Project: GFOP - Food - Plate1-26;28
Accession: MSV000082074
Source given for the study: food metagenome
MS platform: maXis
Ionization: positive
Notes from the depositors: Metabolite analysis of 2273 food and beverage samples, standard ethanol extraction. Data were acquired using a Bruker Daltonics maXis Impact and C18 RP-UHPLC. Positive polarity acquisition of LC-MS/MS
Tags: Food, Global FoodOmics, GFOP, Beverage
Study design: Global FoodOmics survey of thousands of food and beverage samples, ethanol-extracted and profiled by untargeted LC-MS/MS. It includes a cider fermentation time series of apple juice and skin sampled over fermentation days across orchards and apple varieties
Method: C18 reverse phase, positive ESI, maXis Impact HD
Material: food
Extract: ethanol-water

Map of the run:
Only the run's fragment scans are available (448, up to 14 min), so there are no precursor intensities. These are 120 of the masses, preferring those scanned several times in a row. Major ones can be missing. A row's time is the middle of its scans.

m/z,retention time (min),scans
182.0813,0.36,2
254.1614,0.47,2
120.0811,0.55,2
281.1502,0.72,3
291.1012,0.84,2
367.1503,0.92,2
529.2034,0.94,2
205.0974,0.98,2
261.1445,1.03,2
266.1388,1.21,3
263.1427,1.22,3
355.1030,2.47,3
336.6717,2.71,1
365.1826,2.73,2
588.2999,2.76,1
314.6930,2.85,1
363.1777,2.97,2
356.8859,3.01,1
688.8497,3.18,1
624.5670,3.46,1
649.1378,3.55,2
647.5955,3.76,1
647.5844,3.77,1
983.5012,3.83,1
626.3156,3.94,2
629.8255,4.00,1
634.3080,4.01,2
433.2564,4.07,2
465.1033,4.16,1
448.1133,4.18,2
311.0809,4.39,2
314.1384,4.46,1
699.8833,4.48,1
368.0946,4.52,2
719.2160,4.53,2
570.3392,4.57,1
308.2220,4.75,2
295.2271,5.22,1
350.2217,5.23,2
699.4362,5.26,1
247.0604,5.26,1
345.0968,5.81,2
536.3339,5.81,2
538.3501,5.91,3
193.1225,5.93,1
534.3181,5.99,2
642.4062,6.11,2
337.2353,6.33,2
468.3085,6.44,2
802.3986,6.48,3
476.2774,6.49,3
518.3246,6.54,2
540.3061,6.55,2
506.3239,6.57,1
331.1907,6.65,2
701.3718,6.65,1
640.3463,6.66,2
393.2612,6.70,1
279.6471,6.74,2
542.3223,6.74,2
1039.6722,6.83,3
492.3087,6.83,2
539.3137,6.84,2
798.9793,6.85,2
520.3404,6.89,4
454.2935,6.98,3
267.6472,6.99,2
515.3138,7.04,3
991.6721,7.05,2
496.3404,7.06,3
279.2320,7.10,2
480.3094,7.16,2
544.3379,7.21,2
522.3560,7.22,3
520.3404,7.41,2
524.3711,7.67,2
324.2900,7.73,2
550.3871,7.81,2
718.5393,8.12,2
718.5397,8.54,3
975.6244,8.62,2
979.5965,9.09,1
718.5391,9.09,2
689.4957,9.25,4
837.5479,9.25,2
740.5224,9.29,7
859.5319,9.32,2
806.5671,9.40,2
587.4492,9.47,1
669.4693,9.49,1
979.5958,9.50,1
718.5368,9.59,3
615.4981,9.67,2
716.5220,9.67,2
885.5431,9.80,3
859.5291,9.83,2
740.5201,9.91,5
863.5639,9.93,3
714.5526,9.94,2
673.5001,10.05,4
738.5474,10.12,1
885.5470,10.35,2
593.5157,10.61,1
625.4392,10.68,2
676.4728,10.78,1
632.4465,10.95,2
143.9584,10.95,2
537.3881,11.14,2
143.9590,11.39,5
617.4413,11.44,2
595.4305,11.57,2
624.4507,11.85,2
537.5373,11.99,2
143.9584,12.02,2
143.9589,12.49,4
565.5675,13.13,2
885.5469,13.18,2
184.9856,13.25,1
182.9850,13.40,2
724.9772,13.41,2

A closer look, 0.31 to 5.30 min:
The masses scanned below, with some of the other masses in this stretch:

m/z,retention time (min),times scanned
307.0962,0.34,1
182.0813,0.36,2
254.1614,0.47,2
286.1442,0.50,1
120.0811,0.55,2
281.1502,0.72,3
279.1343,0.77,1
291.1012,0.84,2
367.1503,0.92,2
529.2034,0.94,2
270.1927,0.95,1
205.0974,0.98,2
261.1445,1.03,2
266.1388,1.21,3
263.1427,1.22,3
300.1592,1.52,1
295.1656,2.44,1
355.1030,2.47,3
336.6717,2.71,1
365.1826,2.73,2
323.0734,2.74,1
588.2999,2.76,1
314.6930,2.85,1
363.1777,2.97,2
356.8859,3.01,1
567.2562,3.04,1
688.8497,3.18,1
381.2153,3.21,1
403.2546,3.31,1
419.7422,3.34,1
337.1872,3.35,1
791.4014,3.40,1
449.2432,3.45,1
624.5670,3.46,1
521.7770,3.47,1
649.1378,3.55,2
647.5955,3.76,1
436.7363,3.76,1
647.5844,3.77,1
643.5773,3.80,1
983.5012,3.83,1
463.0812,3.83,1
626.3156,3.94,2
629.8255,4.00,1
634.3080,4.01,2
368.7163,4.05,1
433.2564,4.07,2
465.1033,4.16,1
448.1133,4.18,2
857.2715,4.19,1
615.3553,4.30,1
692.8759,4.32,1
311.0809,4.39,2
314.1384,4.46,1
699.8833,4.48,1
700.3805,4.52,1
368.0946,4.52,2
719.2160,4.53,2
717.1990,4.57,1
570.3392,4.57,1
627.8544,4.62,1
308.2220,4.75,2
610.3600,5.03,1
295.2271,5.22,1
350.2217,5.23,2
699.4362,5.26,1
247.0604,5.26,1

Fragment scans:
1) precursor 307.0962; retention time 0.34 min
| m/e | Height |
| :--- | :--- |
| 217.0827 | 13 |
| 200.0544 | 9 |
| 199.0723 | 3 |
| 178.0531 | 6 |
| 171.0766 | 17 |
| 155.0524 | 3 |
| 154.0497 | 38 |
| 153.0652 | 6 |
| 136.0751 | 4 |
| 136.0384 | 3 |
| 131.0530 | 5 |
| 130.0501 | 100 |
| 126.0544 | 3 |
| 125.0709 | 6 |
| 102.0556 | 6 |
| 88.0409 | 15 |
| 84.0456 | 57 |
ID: Composition C11H19N2O6S+; not identified further. Class: Carboxylic acids and derivatives.
Chance of each structure for C11H18N2O6S [M+H]+:
Glutamyl-S-(C3H5)-Cysteine sulfoxide, CC=C[S+]([O-])CC(NC(=O)CCC(N)C(=O)O)C(=O)O (0.26)
something else (0.74)

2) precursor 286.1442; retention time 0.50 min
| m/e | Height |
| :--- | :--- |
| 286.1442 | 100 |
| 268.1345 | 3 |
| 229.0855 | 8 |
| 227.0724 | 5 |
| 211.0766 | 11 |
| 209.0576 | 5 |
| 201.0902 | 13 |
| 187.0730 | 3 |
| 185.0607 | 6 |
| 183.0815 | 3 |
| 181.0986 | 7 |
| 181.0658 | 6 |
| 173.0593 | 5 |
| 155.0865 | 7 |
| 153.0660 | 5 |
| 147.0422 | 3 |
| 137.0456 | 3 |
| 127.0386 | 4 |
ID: Losses from the precursor: H2O to 268.1345. Likely formula C17H19NO3 ([M+H]+, ion C17H20NO3+).

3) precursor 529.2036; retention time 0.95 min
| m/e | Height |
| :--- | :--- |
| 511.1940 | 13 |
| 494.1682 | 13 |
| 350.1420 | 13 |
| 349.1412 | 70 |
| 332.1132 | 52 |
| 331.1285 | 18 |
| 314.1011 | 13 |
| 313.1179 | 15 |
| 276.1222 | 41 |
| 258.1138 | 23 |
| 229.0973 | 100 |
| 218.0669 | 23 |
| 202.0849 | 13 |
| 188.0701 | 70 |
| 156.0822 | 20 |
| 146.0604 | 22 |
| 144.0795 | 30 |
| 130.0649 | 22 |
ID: Likely formula C23H32N2O12 ([M+H]+, ion C23H33N2O12+).

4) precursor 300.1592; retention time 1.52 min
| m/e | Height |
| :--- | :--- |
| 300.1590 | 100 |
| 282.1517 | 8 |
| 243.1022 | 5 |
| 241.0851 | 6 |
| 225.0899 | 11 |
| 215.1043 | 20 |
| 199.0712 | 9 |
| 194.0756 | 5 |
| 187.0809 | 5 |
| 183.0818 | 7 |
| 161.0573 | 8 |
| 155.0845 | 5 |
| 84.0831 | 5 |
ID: Losses from the precursor: C3H9N to 241.0851. Tentative composition C18H22NO3+. The call may need more than this one scan.

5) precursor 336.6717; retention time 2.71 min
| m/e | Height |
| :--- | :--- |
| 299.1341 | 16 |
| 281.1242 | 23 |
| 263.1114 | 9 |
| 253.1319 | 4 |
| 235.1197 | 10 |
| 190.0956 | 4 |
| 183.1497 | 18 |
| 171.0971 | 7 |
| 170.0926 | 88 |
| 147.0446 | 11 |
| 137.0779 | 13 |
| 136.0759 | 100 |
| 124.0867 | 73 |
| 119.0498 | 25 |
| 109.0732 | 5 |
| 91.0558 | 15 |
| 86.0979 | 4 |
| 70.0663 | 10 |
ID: Low-mass fragments fit 136.0759 C8H10NO+, 124.0867 C6H10N3+. Formula: undetermined. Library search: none.

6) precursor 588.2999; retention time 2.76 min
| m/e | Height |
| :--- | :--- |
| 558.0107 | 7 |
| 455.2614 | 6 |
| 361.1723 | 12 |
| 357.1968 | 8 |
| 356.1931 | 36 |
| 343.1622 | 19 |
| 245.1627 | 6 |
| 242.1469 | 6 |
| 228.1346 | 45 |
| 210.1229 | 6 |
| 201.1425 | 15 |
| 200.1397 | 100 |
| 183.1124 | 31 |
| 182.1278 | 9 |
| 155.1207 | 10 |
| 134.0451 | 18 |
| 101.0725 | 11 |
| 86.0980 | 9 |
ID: Likely formula C24H41N7O10 ([M+H]+, ion C24H42N7O10+). Class: Carboxylic acids and derivatives.

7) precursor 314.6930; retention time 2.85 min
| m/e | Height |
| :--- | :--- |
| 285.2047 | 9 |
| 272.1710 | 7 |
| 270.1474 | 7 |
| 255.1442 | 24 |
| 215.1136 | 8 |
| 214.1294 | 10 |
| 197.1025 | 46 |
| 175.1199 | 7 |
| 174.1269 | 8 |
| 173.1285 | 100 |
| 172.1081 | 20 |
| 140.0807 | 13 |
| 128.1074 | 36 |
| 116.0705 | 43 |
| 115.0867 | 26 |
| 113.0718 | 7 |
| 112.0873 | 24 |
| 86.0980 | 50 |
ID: Low-mass fragments fit 112.0873 C5H10N3+. Formula: undetermined. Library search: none.

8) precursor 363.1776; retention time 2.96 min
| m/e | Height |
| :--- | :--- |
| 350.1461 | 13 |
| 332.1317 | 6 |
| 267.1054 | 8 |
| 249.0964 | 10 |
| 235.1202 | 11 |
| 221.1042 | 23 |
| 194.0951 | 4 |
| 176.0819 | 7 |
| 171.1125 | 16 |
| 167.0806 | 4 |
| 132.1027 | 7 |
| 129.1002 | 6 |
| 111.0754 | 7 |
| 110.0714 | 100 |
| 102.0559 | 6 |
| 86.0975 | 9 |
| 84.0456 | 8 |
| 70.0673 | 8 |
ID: Likely formula C16H22N6O4 ([M+H]+, ion C16H23N6O4+).
Chance of each structure for C16H22N6O4 [M+H]+:
Thyrotropin releasing hormone, NC(=O)C1CCCN1C(=O)C(Cc1cnc[nH]1)NC(=O)C1CCC(=O)N1 (0.21)
something else (0.79)

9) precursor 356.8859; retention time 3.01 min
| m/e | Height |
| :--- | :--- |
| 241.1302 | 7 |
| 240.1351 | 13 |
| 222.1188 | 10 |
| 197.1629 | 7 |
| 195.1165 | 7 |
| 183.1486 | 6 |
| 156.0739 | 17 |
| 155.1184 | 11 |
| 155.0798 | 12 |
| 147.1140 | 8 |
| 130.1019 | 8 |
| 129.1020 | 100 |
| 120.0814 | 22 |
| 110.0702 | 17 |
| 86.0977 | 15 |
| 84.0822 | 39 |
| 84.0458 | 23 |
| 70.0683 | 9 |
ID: Low-mass fragments fit 155.1184 C8H15N2O+, 120.0814 C8H10N+. Formula: undetermined. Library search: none.

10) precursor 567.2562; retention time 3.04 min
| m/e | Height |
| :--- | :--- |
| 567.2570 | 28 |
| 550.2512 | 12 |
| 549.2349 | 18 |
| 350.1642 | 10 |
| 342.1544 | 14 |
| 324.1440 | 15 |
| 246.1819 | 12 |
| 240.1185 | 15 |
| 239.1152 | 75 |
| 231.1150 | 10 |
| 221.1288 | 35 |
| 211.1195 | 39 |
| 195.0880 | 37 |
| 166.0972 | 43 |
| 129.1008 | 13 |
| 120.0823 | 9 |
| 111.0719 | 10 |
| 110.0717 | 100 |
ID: Fragment formulas: 239.1152 C10H15N4O3+, 211.1195 C9H15N4O2+, 166.0972 C8H12N3O+, 110.0717 C5H8N3+. Likely formula C28H34N6O7 ([M+H]+, ion C28H35N6O7+). Class: Polypeptides.
Chance of each structure for C28H34N6O7 [M+H]+:
CC(O)C(NC(=O)C(N)Cc1cnc[nH]1)C(=O)NC(Cc1ccccc1)C(=O)NC(Cc1ccc(O)cc1)C(=O)O (in silico) (0.19)
something else (0.81)

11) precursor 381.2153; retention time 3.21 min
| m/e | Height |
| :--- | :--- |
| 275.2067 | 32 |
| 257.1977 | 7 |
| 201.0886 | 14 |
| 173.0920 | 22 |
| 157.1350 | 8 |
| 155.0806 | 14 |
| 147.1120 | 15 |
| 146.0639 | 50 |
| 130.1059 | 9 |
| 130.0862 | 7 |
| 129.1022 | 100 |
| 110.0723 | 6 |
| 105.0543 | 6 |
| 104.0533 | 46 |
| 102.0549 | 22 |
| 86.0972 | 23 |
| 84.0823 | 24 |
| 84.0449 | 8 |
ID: Low-mass fragments fit 173.0920 C7H13N2O3+, 129.1022 C6H13N2O+, 102.0549 C4H8NO2+, 86.0972 C5H12N+, 84.0449 C4H6NO+. Formula: undetermined. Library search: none.

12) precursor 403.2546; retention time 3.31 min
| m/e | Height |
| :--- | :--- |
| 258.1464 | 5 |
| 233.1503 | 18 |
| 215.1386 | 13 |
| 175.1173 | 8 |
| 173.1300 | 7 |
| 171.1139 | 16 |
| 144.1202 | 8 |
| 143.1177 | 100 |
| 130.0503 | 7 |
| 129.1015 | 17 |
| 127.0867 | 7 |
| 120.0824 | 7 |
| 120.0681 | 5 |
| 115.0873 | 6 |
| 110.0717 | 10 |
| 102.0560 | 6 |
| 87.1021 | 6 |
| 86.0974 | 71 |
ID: Fragment formulas: 233.1503 C10H21N2O4+, 143.1177 C7H15N2O+, 86.0974 C5H12N+. Likely formula C18H34N4O6 ([M+H]+, ion C18H35N4O6+).

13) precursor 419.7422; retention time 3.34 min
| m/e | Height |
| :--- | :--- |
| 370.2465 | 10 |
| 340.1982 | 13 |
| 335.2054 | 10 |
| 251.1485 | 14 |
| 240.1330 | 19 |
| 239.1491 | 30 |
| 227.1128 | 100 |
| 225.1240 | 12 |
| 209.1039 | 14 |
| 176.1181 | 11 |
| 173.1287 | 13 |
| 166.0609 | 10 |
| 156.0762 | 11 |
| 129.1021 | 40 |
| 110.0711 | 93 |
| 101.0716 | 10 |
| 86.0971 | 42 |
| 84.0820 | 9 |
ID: Low-mass fragments fit 173.1287 C8H17N2O2+, 166.0609 C7H8N3O2+, 129.1021 C6H13N2O+, 110.0711 C5H8N3+, 86.0971 C5H12N+. Formula: undetermined. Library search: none.

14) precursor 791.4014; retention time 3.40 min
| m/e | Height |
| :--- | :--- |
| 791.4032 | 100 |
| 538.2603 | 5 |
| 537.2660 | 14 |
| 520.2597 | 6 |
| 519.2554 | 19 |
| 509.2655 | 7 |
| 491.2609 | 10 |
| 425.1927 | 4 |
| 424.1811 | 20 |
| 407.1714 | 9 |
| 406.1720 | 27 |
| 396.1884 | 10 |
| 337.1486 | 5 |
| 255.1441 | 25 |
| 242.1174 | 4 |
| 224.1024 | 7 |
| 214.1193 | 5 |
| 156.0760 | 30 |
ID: Formula: undetermined. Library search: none.

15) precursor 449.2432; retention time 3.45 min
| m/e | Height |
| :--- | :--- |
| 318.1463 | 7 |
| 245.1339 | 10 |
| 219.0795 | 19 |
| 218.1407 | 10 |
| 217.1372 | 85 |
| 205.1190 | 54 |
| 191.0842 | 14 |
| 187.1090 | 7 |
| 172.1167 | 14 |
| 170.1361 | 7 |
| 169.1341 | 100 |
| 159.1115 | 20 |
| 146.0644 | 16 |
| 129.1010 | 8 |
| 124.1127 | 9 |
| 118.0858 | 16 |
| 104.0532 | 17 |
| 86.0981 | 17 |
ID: Tentative composition C19H37N4O6S+.

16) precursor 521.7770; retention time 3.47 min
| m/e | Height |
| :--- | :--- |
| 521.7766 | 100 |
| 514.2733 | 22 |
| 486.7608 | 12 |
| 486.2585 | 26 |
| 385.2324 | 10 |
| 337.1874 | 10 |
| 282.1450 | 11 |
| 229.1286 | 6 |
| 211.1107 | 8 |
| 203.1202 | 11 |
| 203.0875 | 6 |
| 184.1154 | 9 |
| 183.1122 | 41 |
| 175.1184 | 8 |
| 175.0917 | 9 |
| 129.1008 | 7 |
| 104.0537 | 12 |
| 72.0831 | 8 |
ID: Formula: undetermined. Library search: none.

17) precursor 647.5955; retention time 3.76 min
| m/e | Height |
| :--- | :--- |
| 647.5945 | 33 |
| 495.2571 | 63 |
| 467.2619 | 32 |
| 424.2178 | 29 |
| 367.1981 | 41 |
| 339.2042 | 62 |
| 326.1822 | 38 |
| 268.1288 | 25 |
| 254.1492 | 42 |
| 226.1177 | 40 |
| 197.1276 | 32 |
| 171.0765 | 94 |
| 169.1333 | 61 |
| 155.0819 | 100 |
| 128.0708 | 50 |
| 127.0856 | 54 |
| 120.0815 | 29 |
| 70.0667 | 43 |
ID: Low-mass fragments fit 171.0765 C7H11N2O3+, 155.0819 C7H11N2O2+, 128.0708 C6H10NO2+, 120.0815 C8H10N+. Formula: undetermined. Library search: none.

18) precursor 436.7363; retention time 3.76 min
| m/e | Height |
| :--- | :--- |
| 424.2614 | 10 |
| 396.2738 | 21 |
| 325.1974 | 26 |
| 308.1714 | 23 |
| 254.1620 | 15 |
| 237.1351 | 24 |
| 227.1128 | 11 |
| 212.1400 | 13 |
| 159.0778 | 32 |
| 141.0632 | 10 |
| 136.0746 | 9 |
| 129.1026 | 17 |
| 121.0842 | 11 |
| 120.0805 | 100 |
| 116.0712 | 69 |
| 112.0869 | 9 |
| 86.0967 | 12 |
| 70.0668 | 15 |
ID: Low-mass fragments fit 129.1026 C6H13N2O+, 120.0805 C8H10N+, 116.0712 C5H10NO2+, 112.0869 C5H10N3+, 86.0967 C5H12N+. Formula: undetermined. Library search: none.

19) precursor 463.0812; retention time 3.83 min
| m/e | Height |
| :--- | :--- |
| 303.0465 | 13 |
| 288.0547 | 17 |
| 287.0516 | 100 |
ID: Tentative formulas, best first: C20H19N2O9S+, score 0.65. Top candidate: [M+H]+ of C20H18N2O9S. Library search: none.

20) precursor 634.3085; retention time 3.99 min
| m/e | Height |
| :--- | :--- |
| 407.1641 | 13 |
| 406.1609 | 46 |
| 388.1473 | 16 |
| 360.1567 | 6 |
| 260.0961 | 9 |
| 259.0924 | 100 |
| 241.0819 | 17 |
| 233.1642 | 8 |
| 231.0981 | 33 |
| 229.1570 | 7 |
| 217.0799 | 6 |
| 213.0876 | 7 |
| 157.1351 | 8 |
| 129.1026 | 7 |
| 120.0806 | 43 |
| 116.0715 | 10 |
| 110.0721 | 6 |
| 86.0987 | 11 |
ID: Fragment formulas: 406.1609 C19H24N3O7+, 259.0924 C10H15N2O6+, 231.0981 C9H15N2O5+, 120.0806 C8H10N+. Likely formula C30H43N5O10 ([M+H]+, ion C30H44N5O10+).

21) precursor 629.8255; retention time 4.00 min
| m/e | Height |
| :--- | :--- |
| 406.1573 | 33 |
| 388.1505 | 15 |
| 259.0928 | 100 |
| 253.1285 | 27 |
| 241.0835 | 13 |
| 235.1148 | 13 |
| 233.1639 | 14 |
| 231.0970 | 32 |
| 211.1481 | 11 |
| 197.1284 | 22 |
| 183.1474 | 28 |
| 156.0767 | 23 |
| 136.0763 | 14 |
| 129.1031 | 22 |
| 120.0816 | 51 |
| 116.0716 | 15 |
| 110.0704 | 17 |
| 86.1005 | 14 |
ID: Low-mass fragments fit 156.0767 C6H10N3O2+, 136.0763 C8H10NO+, 120.0816 C8H10N+. Formula: undetermined. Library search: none.

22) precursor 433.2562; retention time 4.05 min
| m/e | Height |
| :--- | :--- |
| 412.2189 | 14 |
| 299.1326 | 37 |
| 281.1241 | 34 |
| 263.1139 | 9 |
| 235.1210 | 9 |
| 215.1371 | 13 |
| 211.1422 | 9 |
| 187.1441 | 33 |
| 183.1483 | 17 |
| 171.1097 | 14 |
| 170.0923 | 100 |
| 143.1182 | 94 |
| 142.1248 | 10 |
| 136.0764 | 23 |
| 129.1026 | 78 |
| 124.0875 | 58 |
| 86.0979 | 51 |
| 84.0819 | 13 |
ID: Low-mass fragments fit 170.0923 C7H12N3O2+, 143.1182 C7H15N2O+, 136.0764 C8H10NO+, 129.1026 C6H13N2O+, 124.0875 C6H10N3+. Formula: undetermined. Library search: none.

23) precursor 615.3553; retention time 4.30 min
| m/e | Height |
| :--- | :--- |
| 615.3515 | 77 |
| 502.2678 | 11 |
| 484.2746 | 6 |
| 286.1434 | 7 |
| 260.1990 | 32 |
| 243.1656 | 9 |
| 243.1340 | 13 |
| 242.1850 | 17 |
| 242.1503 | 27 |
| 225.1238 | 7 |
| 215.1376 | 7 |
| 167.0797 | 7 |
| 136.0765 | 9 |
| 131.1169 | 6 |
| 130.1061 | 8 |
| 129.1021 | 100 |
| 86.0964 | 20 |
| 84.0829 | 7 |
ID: Low-mass fragments fit 136.0765 C8H10NO+, 129.1021 C6H13N2O+, 86.0964 C5H12N+. Formula: undetermined. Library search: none.

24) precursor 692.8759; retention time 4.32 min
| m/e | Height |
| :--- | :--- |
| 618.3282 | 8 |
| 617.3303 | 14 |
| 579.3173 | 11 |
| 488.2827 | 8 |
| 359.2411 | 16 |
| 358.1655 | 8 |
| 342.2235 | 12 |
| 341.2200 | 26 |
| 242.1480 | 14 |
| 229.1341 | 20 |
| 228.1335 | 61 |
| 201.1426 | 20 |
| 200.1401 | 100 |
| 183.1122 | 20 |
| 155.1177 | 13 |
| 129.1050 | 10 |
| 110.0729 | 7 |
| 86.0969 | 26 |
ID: Low-mass fragments fit 155.1177 C8H15N2O+, 86.0969 C5H12N+. Formula: undetermined. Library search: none.

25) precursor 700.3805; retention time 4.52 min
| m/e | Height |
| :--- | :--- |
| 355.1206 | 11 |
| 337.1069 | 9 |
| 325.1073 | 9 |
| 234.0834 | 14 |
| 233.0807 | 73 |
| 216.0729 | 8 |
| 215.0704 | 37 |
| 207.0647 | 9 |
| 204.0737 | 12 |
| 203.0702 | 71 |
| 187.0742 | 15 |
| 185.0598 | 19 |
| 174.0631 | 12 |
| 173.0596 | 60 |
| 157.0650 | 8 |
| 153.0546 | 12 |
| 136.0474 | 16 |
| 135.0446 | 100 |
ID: Low-mass fragments fit 153.0546 C8H9O3+. Formula: undetermined. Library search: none.

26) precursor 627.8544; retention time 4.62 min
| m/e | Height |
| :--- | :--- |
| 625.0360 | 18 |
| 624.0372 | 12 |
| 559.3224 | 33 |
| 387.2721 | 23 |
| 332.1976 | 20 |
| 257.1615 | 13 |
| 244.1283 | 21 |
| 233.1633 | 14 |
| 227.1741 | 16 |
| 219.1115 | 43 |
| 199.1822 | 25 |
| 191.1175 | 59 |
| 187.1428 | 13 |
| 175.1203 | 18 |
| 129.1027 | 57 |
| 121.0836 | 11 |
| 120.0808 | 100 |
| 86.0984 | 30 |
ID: Low-mass fragments fit 129.1027 C6H13N2O+, 120.0808 C8H10N+. Formula: undetermined. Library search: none.

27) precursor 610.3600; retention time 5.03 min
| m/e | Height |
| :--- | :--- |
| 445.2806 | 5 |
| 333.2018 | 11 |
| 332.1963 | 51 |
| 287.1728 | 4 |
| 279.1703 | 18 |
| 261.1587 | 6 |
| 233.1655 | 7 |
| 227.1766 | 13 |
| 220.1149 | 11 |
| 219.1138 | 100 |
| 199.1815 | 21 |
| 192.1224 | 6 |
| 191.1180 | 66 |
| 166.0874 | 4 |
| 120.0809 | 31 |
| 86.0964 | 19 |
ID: Likely formula C33H47N5O6 ([M+H]+, ion C33H48N5O6+). Class: Polypeptides.

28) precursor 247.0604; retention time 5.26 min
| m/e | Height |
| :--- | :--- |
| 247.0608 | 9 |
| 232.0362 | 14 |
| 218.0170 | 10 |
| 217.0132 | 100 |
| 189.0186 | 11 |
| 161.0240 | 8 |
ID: Putatively Isopimpinellin (C13H10O5, [M+H]+): COc1c2ccoc2c(OC)c2oc(=O)ccc12 Regioisomers cannot be ruled out by MS2. Class: Coumarins and derivatives.

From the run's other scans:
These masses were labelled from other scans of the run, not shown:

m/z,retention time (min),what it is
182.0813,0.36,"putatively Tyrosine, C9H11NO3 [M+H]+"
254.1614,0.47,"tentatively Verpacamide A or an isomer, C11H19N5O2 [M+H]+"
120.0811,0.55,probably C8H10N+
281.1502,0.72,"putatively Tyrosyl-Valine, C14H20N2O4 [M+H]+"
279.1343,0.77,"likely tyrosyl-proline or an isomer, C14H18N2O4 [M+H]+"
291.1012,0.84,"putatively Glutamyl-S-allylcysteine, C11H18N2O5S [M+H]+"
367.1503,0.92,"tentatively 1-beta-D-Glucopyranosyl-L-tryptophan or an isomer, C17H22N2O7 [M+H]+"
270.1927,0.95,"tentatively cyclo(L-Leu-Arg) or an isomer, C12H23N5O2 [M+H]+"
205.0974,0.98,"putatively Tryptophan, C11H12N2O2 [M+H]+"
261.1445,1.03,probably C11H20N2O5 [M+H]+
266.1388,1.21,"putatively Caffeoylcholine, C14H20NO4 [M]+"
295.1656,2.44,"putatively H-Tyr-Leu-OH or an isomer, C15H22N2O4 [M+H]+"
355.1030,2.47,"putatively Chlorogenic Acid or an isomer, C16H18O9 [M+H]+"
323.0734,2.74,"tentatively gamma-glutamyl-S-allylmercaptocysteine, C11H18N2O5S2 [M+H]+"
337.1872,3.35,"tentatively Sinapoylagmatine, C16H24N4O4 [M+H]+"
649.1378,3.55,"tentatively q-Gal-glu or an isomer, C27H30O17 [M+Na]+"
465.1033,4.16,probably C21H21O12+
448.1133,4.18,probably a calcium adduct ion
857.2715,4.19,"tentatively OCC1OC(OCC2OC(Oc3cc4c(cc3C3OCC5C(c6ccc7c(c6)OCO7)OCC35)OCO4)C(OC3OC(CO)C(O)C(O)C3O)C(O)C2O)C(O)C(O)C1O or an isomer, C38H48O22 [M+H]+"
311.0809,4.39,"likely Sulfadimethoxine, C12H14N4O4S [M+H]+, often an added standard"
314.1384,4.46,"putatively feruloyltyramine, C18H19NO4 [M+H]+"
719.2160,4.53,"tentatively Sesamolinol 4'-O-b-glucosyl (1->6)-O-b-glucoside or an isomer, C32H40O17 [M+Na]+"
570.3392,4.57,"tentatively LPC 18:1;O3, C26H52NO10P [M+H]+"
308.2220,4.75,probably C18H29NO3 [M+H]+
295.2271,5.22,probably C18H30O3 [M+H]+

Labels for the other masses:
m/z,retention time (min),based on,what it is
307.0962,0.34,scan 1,C11H19N2O6S+
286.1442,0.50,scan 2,probably C17H19NO3 [M+H]+
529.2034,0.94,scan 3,probably C23H32N2O12 [M+H]+
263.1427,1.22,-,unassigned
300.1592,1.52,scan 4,tentatively C18H22NO3+
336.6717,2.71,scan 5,unassigned
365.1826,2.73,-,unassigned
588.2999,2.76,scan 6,probably C24H41N7O10 [M+H]+
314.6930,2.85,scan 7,unassigned
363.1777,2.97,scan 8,probably C16H22N6O4 [M+H]+
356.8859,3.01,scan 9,unassigned
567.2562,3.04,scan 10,probably C28H34N6O7 [M+H]+
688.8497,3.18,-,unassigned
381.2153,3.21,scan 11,unassigned
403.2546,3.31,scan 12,probably C18H34N4O6 [M+H]+
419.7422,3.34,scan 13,unassigned
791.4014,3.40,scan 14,unassigned
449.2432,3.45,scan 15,tentatively C19H37N4O6S+
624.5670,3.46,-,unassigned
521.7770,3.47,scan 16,unassigned
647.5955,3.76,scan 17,unassigned
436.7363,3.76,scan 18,unassigned
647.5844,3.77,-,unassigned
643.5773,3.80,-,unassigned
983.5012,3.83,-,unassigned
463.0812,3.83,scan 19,unassigned
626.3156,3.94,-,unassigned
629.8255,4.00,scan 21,unassigned
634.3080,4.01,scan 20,probably C30H43N5O10 [M+H]+
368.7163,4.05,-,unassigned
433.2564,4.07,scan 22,unassigned
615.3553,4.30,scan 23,unassigned
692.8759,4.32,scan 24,unassigned
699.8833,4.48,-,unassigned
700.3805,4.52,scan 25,unassigned
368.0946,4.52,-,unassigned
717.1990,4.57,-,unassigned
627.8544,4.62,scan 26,unassigned
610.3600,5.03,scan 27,probably C33H47N5O6 [M+H]+
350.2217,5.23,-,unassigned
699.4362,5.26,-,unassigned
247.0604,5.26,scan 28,"putatively Isopimpinellin, C13H10O5 [M+H]+"